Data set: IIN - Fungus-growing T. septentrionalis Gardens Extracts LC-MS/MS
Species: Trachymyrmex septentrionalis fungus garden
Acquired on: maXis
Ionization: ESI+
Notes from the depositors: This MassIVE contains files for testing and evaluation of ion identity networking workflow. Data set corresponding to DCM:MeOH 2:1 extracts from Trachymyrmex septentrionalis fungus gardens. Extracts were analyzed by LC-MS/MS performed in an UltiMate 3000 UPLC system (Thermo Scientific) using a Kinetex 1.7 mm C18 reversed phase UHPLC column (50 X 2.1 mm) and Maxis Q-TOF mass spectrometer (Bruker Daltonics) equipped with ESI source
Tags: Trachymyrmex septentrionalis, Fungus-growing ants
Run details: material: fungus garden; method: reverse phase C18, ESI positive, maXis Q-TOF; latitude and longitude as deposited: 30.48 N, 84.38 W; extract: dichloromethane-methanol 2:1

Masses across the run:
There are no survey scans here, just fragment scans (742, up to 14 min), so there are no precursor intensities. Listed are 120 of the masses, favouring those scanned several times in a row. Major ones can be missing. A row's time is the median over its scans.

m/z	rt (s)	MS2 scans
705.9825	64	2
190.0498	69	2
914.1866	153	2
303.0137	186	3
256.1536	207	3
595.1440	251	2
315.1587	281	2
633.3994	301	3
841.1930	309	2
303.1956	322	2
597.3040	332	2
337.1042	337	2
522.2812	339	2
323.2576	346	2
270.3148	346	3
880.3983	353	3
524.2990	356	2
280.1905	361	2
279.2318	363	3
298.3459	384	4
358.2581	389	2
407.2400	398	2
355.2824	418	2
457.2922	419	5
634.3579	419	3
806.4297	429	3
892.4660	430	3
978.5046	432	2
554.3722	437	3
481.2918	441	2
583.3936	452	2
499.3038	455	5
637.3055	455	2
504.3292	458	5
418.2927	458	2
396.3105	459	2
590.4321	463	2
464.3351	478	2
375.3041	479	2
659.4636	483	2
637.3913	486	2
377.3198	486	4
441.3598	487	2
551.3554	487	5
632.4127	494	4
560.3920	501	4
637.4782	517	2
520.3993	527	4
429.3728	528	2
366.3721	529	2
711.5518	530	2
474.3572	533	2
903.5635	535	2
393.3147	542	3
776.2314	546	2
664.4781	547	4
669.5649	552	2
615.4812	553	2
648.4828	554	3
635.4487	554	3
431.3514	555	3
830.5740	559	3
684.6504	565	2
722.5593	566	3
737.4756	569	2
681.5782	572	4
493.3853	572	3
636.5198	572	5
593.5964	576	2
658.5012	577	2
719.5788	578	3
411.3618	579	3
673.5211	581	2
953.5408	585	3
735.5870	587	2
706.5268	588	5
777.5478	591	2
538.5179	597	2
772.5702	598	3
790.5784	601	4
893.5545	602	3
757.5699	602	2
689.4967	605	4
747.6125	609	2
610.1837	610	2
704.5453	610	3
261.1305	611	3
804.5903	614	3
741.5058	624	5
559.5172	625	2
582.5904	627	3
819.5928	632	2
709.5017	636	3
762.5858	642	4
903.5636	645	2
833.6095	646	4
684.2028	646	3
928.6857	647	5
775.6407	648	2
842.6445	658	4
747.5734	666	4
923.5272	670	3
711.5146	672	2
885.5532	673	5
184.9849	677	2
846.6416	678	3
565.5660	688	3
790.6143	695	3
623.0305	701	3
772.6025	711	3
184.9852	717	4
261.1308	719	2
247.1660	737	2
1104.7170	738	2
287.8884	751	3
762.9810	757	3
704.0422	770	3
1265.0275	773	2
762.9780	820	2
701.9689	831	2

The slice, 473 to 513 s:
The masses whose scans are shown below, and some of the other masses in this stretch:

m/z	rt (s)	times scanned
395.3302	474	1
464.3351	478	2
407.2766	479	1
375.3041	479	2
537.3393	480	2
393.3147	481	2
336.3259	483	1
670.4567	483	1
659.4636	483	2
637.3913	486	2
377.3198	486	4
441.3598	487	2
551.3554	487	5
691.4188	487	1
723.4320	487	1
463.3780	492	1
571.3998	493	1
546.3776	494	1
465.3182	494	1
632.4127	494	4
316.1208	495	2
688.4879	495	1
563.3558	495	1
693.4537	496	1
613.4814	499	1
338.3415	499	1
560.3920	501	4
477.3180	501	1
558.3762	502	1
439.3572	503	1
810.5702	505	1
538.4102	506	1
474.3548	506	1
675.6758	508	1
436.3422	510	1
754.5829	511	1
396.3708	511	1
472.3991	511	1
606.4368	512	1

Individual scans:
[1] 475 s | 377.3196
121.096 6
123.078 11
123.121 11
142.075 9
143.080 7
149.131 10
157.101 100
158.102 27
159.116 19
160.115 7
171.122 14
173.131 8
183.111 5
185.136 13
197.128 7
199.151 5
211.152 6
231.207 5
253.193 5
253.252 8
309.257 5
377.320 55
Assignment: Best ion formula, uncertain: C28H41+.
Peak assignments:
- 149.131: C11H17+
- 157.101: C12H13+
- 159.116: C12H15+
- 173.131: C13H17+
- 253.193: C19H25+ loss of C9H16
- 309.257: C23H33+ loss of C5H8
- 377.320: C28H41+ precursor

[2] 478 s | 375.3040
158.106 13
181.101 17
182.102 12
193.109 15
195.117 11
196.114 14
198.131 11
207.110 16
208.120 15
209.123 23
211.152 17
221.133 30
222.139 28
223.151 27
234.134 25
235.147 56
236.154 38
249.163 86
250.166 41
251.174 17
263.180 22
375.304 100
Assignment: Best ion formula, uncertain: C28H39+.

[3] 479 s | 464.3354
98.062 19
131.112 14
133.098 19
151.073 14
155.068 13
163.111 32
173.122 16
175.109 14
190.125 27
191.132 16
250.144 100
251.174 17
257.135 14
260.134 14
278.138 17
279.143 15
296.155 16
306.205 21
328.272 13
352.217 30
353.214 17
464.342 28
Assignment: Best ion formula, uncertain: C27H46NO5+. This scan alone may not settle the call. Some main peaks are unassigned, so the spectrum may be mixed.

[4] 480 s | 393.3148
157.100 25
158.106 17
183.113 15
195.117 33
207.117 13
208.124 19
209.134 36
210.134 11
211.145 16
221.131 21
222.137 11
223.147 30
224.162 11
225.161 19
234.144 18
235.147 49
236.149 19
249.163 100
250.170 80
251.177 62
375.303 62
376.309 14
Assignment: Best ion formula, uncertain: C28H41O+.
Peak assignments:
- 157.100: C12H13+
- 195.117: C15H15+ loss of C13H26O
- 207.117: C16H15+ loss of C12H26O
- 221.131: C17H17+ loss of C11H24O
- 223.147: C17H19+ loss of C11H22O
- 235.147: C18H19+ loss of C10H22O
- 249.163: C19H21+ loss of C9H20O
- 251.177: C19H23+ loss of C9H18O
- 375.303: C28H39+ loss of H2O

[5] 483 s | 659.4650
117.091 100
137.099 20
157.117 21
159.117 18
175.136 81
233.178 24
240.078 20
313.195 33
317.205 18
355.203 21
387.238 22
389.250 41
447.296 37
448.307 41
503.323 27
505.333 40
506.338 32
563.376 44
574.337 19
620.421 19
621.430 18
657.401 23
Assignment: By mass alone: 159.117 C12H15+. Formula: undetermined. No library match.

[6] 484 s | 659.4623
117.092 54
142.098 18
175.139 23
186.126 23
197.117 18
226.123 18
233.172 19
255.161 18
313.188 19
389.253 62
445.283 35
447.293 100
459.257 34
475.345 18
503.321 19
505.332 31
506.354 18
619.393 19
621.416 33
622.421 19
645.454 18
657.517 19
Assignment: By mass alone: 117.092 C6H13O2+. Formula: undetermined. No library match.

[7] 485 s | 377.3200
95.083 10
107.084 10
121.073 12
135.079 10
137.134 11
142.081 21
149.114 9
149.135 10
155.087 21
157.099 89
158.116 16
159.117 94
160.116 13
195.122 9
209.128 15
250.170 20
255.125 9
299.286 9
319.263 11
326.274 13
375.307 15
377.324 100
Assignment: By mass alone: 159.117 C12H15+, 155.087 C12H11+. Formula: undetermined. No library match.

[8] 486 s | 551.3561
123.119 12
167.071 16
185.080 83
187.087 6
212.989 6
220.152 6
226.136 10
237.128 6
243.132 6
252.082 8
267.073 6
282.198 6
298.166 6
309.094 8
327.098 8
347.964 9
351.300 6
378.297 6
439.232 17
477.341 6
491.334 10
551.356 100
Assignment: Likely formula C29H52O8 ([M+Na]+, ion C29H52NaO8+). This scan alone may not settle the call.
Peak assignments:
- 167.071: C9H11O3+
- 185.080: C9H13O4+
- 237.128: C17H17O+
- 309.094: C13H18NaO7+
- 439.232: C21H36NaO8+ loss of C8H16
- 477.341: C25H49O8+ loss of C4H3Na
- 491.334: C27H48NaO6+ loss of C2H4O2
- 551.356: C29H52NaO8+ precursor

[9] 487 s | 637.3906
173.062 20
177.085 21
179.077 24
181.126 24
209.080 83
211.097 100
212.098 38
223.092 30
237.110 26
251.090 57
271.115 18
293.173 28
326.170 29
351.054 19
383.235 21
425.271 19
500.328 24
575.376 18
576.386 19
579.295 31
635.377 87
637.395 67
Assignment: Formula: undetermined. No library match.

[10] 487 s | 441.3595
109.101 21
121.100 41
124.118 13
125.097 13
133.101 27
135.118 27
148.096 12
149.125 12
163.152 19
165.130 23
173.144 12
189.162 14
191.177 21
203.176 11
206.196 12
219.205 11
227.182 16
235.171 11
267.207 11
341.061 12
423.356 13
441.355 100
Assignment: By mass alone: 148.096 C6H14NO3+, 133.101 C10H13+, 109.101 C8H13+. Formula: undetermined. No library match.

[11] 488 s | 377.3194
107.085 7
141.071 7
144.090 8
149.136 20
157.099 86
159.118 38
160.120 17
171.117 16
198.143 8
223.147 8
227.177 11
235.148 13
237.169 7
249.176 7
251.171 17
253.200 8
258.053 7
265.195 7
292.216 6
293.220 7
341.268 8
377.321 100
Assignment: Best ion formula, uncertain: C28H41+.

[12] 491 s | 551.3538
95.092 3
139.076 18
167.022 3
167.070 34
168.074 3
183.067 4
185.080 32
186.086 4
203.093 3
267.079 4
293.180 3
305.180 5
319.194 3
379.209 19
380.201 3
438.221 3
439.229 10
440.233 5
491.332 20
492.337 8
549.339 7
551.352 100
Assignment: Likely formula C29H52O8 ([M+Na]+, ion C29H52NaO8+).
Peak assignments:
- 139.076: C8H11O2+
- 167.070: C9H11O3+
- 185.080: C9H13O4+
- 203.093: C9H15O5+
- 379.209: C19H32NaO6+ loss of C10H20O2
- 439.229: C21H36NaO8+ loss of C8H16
- 491.332: C27H48NaO6+ loss of C2H4O2
- 551.352: C29H52NaO8+ precursor

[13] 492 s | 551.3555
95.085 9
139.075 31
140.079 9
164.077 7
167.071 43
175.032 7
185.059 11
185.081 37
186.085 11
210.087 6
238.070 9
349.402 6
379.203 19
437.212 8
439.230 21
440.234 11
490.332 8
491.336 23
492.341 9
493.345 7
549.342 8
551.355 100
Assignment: Likely formula C29H52O8 ([M+Na]+, ion C29H52NaO8+). This scan alone may not settle the call.
Peak assignments:
- 95.085: C7H11+
- 139.075: C8H11O2+
- 167.071: C9H11O3+
- 185.059: C12H9O2+
- 185.081: C9H13O4+
- 437.212: C21H34NaO8+ loss of C8H18
- 439.230: C21H36NaO8+ loss of C8H16
- 493.345: C27H50NaO6+ loss of C2H2O2
- 551.355: C29H52NaO8+ precursor

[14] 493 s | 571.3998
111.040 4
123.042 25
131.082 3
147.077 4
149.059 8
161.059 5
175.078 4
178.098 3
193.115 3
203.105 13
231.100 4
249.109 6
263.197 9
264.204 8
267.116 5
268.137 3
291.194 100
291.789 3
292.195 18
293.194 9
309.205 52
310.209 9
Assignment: Likely formula C35H54O6 ([M+H]+, ion C35H55O6+).
Ranked candidates for C35H54O6 [M+H]+:
- 20% CCCCCCCCCCCc1cc(O)cc(O)c1C(=O)OC(CCC)CCCCCCCc1cc(O)cc(O)c1
- 80% not listed
Peak assignments:
- 149.059: C9H9O2+
- 161.059: C10H9O2+
- 203.105: C13H15O2+
- 267.116: C21H15+
- 291.194: C18H27O3+
- 293.194: C14H29O6+
- 309.205: C18H29O4+

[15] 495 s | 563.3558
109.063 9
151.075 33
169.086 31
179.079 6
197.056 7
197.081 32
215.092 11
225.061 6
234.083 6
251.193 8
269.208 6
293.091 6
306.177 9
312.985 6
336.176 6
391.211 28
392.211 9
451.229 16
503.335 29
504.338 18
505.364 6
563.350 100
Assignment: Neutral losses: C2H4O2 to 503.335. Formula: undetermined. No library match.

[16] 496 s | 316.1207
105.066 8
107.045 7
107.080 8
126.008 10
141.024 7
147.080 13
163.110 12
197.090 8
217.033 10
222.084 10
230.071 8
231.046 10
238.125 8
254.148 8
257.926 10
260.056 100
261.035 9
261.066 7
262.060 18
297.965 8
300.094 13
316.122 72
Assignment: Tentatively Bumetrizole, Cc1cc(-n2nc3ccc(Cl)cc3n2)c(O)c(C(C)(C)C)c1 (C17H18ClN3O, [M+H]+). Likely class: Azoles.
Ranked candidates for C17H18ClN3O [M+H]+:
- 61% Bumetrizole, Cc1cc(-n2nc3ccc(Cl)cc3n2)c(O)c(C(C)(C)C)c1
- 39% not listed
Peak assignments:
- 147.080: C10H11O+ loss of C7H8ClN3
- 230.071: C14H13ClN+ loss of C3H6N2O
- 260.056: C13H11ClN3O+ loss of C4H8
- 316.122: C17H19ClN3O+ precursor

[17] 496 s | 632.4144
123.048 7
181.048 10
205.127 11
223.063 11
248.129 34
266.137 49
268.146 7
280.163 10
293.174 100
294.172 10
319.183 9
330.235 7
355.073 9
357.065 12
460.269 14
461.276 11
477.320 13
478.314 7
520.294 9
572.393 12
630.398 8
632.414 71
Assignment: Neutral losses: C2H4O2 to 572.393. Formula: undetermined. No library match.

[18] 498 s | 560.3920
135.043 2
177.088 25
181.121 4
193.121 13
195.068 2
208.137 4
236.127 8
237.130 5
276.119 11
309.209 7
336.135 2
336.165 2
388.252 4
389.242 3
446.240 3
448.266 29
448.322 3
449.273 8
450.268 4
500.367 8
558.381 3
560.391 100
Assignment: Likely formula C31H55NO6 ([M+Na]+, ion C31H55NNaO6+). This scan alone may not settle the call.
Peak assignments:
- 177.088: C9H14NaO2+
- 193.121: C12H17O2+
- 276.119: C13H19NNaO4+
- 448.266: C23H39NNaO6+ loss of C8H16
- 500.367: C29H51NNaO4+ loss of C2H4O2
- 560.391: C31H55NNaO6+ precursor

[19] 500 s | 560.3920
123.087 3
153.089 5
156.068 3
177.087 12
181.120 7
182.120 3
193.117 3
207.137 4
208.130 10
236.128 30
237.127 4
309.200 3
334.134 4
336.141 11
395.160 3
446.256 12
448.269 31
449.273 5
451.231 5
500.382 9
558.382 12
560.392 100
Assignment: Likely formula C31H55NO6 ([M+Na]+, ion C31H55NNaO6+). This scan alone may not settle the call.
Peak assignments:
- 153.089: C7H14NaO2+
- 177.087: C9H14NaO2+
- 181.120: C9H18NaO2+
- 208.130: C10H19NNaO2+
- 236.128: C13H18NO3+
- 237.127: C17H17O+
- 336.141: C15H23NNaO6+
- 448.269: C23H39NNaO6+ loss of C8H16
- 560.392: C31H55NNaO6+ precursor

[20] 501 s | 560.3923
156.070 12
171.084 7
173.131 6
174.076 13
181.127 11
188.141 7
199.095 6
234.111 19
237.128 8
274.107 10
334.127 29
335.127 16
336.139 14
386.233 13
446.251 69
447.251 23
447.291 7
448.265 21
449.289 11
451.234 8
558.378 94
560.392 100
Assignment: Likely formula C31H55NO6 ([M+Na]+, ion C31H55NNaO6+). This scan alone may not settle the call.
Peak assignments:
- 174.076: C7H12NO4+
- 188.141: C11H19NNa+
- 237.128: C17H17O+
- 334.127: C15H21NNaO6+
- 336.139: C15H23NNaO6+
- 386.233: C21H33NNaO4+ loss of C10H22O2
- 446.251: C23H37NNaO6+ loss of C8H18
- 448.265: C23H39NNaO6+ loss of C8H16
- 560.392: C31H55NNaO6+ precursor

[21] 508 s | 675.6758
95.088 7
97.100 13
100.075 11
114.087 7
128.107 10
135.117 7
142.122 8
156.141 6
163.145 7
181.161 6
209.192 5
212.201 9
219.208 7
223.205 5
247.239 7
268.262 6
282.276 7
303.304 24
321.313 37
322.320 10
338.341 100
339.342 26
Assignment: Composition C44H87N2O2+; not identified further. Likely class: Fatty Acyls.
Peak assignments:
- 100.075: C5H10NO+
- 128.107: C7H14NO+
- 135.117: C10H15+
- 142.122: C8H16NO+
- 163.145: C7H19N2O2+
- 212.201: C13H26NO+
- 219.208: C11H27N2O2+
- 223.205: C15H27O+
- 247.239: C13H31N2O2+
- 268.262: C17H34NO+
- 303.304: C22H39+
- 321.313: C22H41O+
- 338.341: C22H44NO+

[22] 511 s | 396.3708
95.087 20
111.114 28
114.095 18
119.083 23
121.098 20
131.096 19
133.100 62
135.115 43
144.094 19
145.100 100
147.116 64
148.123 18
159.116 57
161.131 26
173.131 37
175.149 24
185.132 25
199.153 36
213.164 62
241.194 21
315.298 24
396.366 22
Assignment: By mass alone: 95.087 C7H11+. Formula: undetermined. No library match.

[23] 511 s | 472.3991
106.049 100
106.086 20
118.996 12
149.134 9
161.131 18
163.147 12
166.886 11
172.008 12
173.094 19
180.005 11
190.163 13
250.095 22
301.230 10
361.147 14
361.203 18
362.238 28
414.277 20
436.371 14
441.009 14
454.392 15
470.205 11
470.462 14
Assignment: Best ion formula, uncertain: C27H54NO5+.

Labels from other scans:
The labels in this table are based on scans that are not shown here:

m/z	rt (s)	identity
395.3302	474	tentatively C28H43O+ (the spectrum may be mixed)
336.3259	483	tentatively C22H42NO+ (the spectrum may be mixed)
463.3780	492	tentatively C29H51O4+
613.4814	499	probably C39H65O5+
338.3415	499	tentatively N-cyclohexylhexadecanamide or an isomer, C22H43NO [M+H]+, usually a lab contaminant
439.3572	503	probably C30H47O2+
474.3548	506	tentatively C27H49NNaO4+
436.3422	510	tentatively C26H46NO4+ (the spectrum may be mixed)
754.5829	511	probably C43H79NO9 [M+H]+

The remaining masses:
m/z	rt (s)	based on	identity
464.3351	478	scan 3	tentatively C27H46NO5+ (the spectrum may be mixed)
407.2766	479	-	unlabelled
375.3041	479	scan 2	tentatively C28H39+
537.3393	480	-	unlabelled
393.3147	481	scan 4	tentatively C28H41O+
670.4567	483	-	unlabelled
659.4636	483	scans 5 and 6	unlabelled
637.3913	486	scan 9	unlabelled
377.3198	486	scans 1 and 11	tentatively C28H41+
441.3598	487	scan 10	unlabelled
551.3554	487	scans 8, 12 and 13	probably C29H52O8 [M+Na]+
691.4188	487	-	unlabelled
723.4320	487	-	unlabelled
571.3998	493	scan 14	probably C35H54O6 [M+H]+
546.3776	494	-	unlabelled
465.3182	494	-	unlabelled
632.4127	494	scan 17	unlabelled
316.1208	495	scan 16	tentatively Bumetrizole, C17H18ClN3O [M+H]+, usually a lab contaminant
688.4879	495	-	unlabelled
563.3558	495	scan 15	unlabelled
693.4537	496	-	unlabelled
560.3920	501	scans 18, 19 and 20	probably C31H55NO6 [M+Na]+
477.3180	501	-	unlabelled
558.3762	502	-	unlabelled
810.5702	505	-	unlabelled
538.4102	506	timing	probably [M+H]+ of the molecule that gives 560.3920 (C31H55NO6)
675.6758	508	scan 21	C44H87N2O2+
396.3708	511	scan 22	unlabelled
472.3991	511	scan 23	tentatively C27H54NO5+
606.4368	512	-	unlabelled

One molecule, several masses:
- At 501 s, 2 masses probably come from one molecule, C31H55NO6: 560.3920 [M+Na]+ and 538.4102 [M+H]+.